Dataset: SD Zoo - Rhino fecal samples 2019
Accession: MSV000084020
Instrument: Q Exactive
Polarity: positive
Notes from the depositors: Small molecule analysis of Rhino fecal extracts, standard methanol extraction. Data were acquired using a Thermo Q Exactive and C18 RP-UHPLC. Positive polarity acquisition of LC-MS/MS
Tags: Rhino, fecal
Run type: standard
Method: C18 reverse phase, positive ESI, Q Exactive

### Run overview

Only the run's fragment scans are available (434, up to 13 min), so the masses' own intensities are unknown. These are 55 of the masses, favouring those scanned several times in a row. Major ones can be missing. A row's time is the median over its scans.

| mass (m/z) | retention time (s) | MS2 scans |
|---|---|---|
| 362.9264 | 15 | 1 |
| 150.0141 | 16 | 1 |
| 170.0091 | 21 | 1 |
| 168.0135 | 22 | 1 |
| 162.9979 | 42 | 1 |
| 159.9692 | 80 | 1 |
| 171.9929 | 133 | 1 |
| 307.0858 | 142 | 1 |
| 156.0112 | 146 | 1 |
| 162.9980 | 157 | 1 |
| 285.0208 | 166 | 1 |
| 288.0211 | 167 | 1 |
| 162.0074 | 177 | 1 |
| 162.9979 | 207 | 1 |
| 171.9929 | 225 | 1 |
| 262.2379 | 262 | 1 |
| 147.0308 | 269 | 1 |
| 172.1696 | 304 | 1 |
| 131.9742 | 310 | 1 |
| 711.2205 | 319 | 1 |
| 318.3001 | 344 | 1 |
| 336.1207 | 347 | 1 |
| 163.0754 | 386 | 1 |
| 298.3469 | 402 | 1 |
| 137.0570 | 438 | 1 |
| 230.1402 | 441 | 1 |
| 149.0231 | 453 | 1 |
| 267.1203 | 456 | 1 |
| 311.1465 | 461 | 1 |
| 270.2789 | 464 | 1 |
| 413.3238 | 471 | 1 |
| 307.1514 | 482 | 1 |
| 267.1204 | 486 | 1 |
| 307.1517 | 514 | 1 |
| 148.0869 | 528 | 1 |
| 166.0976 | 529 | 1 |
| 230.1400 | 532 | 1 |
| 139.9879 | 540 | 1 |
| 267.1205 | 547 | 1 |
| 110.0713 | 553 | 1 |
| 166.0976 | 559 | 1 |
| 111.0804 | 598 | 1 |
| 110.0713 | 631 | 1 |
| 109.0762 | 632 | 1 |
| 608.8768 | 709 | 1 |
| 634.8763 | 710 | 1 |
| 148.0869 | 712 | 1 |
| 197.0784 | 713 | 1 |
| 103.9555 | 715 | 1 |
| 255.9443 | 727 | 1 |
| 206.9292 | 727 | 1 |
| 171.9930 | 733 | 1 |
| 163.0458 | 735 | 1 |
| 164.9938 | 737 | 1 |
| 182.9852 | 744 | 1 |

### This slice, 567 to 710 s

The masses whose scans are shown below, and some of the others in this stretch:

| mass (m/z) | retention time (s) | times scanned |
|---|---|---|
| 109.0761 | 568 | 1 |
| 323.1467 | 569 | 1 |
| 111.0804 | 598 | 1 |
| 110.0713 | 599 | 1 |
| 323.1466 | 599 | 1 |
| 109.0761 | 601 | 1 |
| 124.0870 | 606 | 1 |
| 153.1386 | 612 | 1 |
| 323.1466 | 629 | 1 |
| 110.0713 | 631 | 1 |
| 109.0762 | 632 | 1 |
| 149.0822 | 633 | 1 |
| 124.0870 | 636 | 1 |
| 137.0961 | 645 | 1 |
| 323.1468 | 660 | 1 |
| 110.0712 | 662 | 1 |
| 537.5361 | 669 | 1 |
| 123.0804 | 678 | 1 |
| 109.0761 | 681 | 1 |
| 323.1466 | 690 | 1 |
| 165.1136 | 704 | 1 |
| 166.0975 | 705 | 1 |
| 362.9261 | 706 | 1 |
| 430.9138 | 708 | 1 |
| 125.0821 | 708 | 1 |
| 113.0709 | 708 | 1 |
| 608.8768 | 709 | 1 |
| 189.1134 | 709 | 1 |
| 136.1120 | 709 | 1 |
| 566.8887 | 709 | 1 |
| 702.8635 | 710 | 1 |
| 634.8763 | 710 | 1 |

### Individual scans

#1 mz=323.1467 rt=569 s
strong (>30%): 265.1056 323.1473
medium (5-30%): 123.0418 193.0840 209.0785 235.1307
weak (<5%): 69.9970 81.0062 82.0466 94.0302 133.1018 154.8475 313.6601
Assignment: C15H24NaO6+; most likely C15H24O6 as [M+Na]+. No structure assigned.
Chance of each structure for C15H24O6 [M+Na]+: C=CCOC1C(C2COC(C)(C)O2)OC2OC(C)(C)OC21: 0.06 | C=CCC1(O)C(C2COC(C)(C)O2)OC2OC(C)(C)OC21: 0.06 | C=CC1(O)C2OC(C)(C)OC2OC1(C)C1COC(C)(C)O1: 0.03 | other: 0.85
Peak assignments: 123.0418 C5H8NaO2+ | 133.1018 C10H13+ | 193.0840 C9H14NaO3+ | 209.0785 C9H14NaO4+ | 235.1307 C12H20NaO3+ loss of C3H4O3 | 265.1056 C12H18NaO5+ loss of C3H6O | 323.1473 C15H24NaO6+ (precursor)

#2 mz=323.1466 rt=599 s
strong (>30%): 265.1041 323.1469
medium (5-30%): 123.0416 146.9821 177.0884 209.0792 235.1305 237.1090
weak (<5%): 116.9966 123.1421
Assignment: C15H24NaO6+; most likely C15H24O6 as [M+Na]+. No structure assigned.
Peak assignments: 123.0416 C5H8NaO2+ | 177.0884 C9H14NaO2+ | 209.0792 C9H14NaO4+ | 235.1305 C12H20NaO3+ loss of C3H4O3 | 237.1090 C11H18NaO4+ loss of C4H6O2 | 265.1041 C12H18NaO5+ loss of C3H6O | 323.1469 C15H24NaO6+ (precursor)

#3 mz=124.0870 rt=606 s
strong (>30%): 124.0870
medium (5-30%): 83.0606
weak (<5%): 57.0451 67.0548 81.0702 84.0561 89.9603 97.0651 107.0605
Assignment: Ion formula C6H10N3+; adduct and structure open.
Peak assignments: 57.0451 C2H5N2+ loss of C4H5N | 67.0548 C5H7+ loss of CH3N3 | 83.0606 C4H7N2+ loss of C2H3N | 84.0561 C3H6N3+ loss of C3H4 | 107.0605 C6H7N2+ loss of NH3 | 124.0870 C6H10N3+ (precursor)

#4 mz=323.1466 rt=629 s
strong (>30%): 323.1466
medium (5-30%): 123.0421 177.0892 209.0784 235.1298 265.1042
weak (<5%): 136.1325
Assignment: C15H24NaO6+; most likely C15H24O6 as [M+Na]+. No structure assigned.
Peak assignments: 123.0421 C5H8NaO2+ | 177.0892 C9H14NaO2+ | 209.0784 C9H14NaO4+ | 235.1298 C12H20NaO3+ loss of C3H4O3 | 265.1042 C12H18NaO5+ loss of C3H6O | 323.1466 C15H24NaO6+ (precursor)

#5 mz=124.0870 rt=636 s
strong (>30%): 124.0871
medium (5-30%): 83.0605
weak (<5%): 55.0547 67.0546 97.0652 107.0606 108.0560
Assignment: Ion formula C6H10N3+; adduct and structure open.
Peak assignments: 55.0547 C4H7+ loss of C2H3N3 | 67.0546 C5H7+ loss of CH3N3 | 83.0605 C4H7N2+ loss of C2H3N | 107.0606 C6H7N2+ loss of NH3 | 108.0560 C5H6N3+ loss of CH4 | 124.0871 C6H10N3+ (precursor)

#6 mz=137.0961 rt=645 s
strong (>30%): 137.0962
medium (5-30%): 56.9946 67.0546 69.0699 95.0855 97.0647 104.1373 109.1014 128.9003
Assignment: Ion formula C9H13O+; adduct and structure open.
Chance of each structure for C9H12O [M+H]+: spiro[2.5]oct-7-ene-7-carbaldehyde, O=CC1=CC2(CCC1)CC2: 0.20 | 3-(1-methylcyclopentyl)prop-2-ynal, CC1(C#CC=O)CCCC1: 0.14 | spiro[oxirane-2,8'-tricyclo[3.2.1.02,4]octane], C1C2C1C1CCC2C12CO2: 0.06 | other: 0.60
Peak assignments: 67.0546 C5H7+ loss of C4H6O | 69.0699 C5H9+ loss of C4H4O | 95.0855 C7H11+ loss of C2H2O | 97.0647 C6H9O+ loss of C3H4 | 109.1014 C8H13+ loss of CO | 137.0962 C9H13O+ (precursor)

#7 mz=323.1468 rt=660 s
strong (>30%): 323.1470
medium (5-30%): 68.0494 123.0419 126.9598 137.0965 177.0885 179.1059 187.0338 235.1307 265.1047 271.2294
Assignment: C15H24NaO6+; most likely C15H24O6 as [M+Na]+. No structure assigned.
Peak assignments: 123.0419 C5H8NaO2+ | 137.0965 C9H13O+ | 177.0885 C9H14NaO2+ | 179.1059 C11H15O2+ | 235.1307 C12H20NaO3+ loss of C3H4O3 | 265.1047 C12H18NaO5+ loss of C3H6O | 323.1470 C15H24NaO6+ (precursor)

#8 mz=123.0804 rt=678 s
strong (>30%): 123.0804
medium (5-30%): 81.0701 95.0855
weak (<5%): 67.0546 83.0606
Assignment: C8H11O+; most likely C8H10O as [M+H]+. No structure assigned.
Chance of each structure for C8H10O [M+H]+: 2-Phenylethanol, OCCc1ccccc1: 0.17 | 4-Ethylphenol, CCc1ccc(O)cc1: 0.06 | 2,6-Xylenol, Cc1cccc(C)c1O: 0.05 | 2-Methylbenzyl alcohol, Cc1ccccc1CO: 0.04 | 3,4-Xylenol, Cc1ccc(O)cc1C: 0.03 | other: 0.65
Peak assignments: 67.0546 C5H7+ loss of C3H4O | 81.0701 C6H9+ loss of C2H2O | 95.0855 C7H11+ loss of CO | 123.0804 C8H11O+ (precursor)

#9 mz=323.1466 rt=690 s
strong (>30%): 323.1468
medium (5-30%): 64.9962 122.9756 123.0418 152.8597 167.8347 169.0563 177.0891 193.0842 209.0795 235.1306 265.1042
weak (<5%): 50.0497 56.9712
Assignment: C15H24NaO6+; most likely C15H24O6 as [M+Na]+. No structure assigned.
Chance of each structure for C15H24O6 [M+Na]+: C=CCOC1C(C2COC(C)(C)O2)OC2OC(C)(C)OC21: 0.06 | C=CCC1(O)C(C2COC(C)(C)O2)OC2OC(C)(C)OC21: 0.06 | C=CC1(O)C2OC(C)(C)OC2OC1(C)C1COC(C)(C)O1: 0.03 | other: 0.85
Peak assignments: 123.0418 C5H8NaO2+ | 177.0891 C9H14NaO2+ | 193.0842 C9H14NaO3+ | 209.0795 C9H14NaO4+ | 235.1306 C12H20NaO3+ loss of C3H4O3 | 265.1042 C12H18NaO5+ loss of C3H6O | 323.1468 C15H24NaO6+ (precursor)

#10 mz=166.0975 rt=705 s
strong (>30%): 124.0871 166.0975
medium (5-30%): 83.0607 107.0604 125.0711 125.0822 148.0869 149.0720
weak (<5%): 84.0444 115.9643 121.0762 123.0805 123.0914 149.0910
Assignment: C8H12N3O+; most likely C8H11N3O as [M+H]+. No structure assigned.
Chance of each structure for C8H11N3O [M+H]+: N-(2,5-dimethylpyrimidin-4-yl)acetamide, CC(=O)Nc1nc(C)ncc1C (in silico): 0.09 | CC(=O)Nc1cnc(C)nc1C (in silico): 0.04 | CC(=O)Nc1nc(C)cnc1C (in silico): 0.04 | other: 0.83
Peak assignments: 83.0607 C4H7N2+ loss of C4H5NO | 107.0604 C6H7N2+ loss of C2H5NO | 124.0871 C6H10N3+ loss of C2H2O | 125.0711 C6H9N2O+ loss of C2H3N | 148.0869 C8H10N3+ loss of H2O | 149.0720 C8H9N2O+ loss of NH3 | 166.0975 C8H12N3O+ (precursor)

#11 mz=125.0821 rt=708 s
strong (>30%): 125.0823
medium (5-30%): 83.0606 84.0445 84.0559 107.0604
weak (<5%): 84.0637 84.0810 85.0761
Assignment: Ion formula C5H9N4+; adduct and structure open.
Peak assignments: 83.0606 C4H7N2+ loss of CH2N2 | 84.0559 C3H6N3+ loss of C2H3N | 85.0761 C4H9N2+ loss of CN2 | 125.0823 C5H9N4+ (precursor)

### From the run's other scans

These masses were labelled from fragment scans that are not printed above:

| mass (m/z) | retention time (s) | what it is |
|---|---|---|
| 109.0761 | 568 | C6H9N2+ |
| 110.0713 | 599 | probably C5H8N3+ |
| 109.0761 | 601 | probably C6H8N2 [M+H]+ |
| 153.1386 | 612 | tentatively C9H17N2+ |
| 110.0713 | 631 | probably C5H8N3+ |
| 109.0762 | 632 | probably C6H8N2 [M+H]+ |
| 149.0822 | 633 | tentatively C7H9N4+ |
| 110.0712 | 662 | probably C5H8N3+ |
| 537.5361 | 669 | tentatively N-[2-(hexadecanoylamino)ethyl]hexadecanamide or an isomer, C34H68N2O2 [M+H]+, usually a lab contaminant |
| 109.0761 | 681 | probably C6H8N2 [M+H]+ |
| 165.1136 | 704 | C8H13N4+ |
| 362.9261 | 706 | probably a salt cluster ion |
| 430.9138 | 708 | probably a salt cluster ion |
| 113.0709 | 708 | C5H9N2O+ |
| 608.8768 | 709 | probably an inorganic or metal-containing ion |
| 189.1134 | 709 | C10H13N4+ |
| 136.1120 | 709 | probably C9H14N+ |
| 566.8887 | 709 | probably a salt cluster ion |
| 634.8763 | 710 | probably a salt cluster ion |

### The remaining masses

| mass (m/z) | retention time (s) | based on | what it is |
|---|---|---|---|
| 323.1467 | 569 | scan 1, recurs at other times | probably C15H24O6 [M+Na]+ (perhaps background, or a peak's tail) |
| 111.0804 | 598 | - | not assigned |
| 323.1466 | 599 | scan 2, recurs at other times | probably C15H24O6 [M+Na]+ (perhaps background, or a peak's tail) |
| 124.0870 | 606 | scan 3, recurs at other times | C6H10N3+ (perhaps background, or a peak's tail) |
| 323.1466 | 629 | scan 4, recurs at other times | probably C15H24O6 [M+Na]+ (perhaps background, or a peak's tail) |
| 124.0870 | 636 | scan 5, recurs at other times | C6H10N3+ (perhaps background, or a peak's tail) |
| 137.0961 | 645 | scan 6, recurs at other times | C9H13O+ (perhaps background, or a peak's tail) |
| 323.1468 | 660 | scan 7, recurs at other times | probably C15H24O6 [M+Na]+ (perhaps background, or a peak's tail) |
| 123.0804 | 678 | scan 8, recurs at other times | probably C8H10O [M+H]+ (perhaps background, or a peak's tail) |
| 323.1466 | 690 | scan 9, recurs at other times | probably C15H24O6 [M+Na]+ (perhaps background, or a peak's tail) |
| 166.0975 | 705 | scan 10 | probably C8H11N3O [M+H]+ |
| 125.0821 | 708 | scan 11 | C5H9N4+ |
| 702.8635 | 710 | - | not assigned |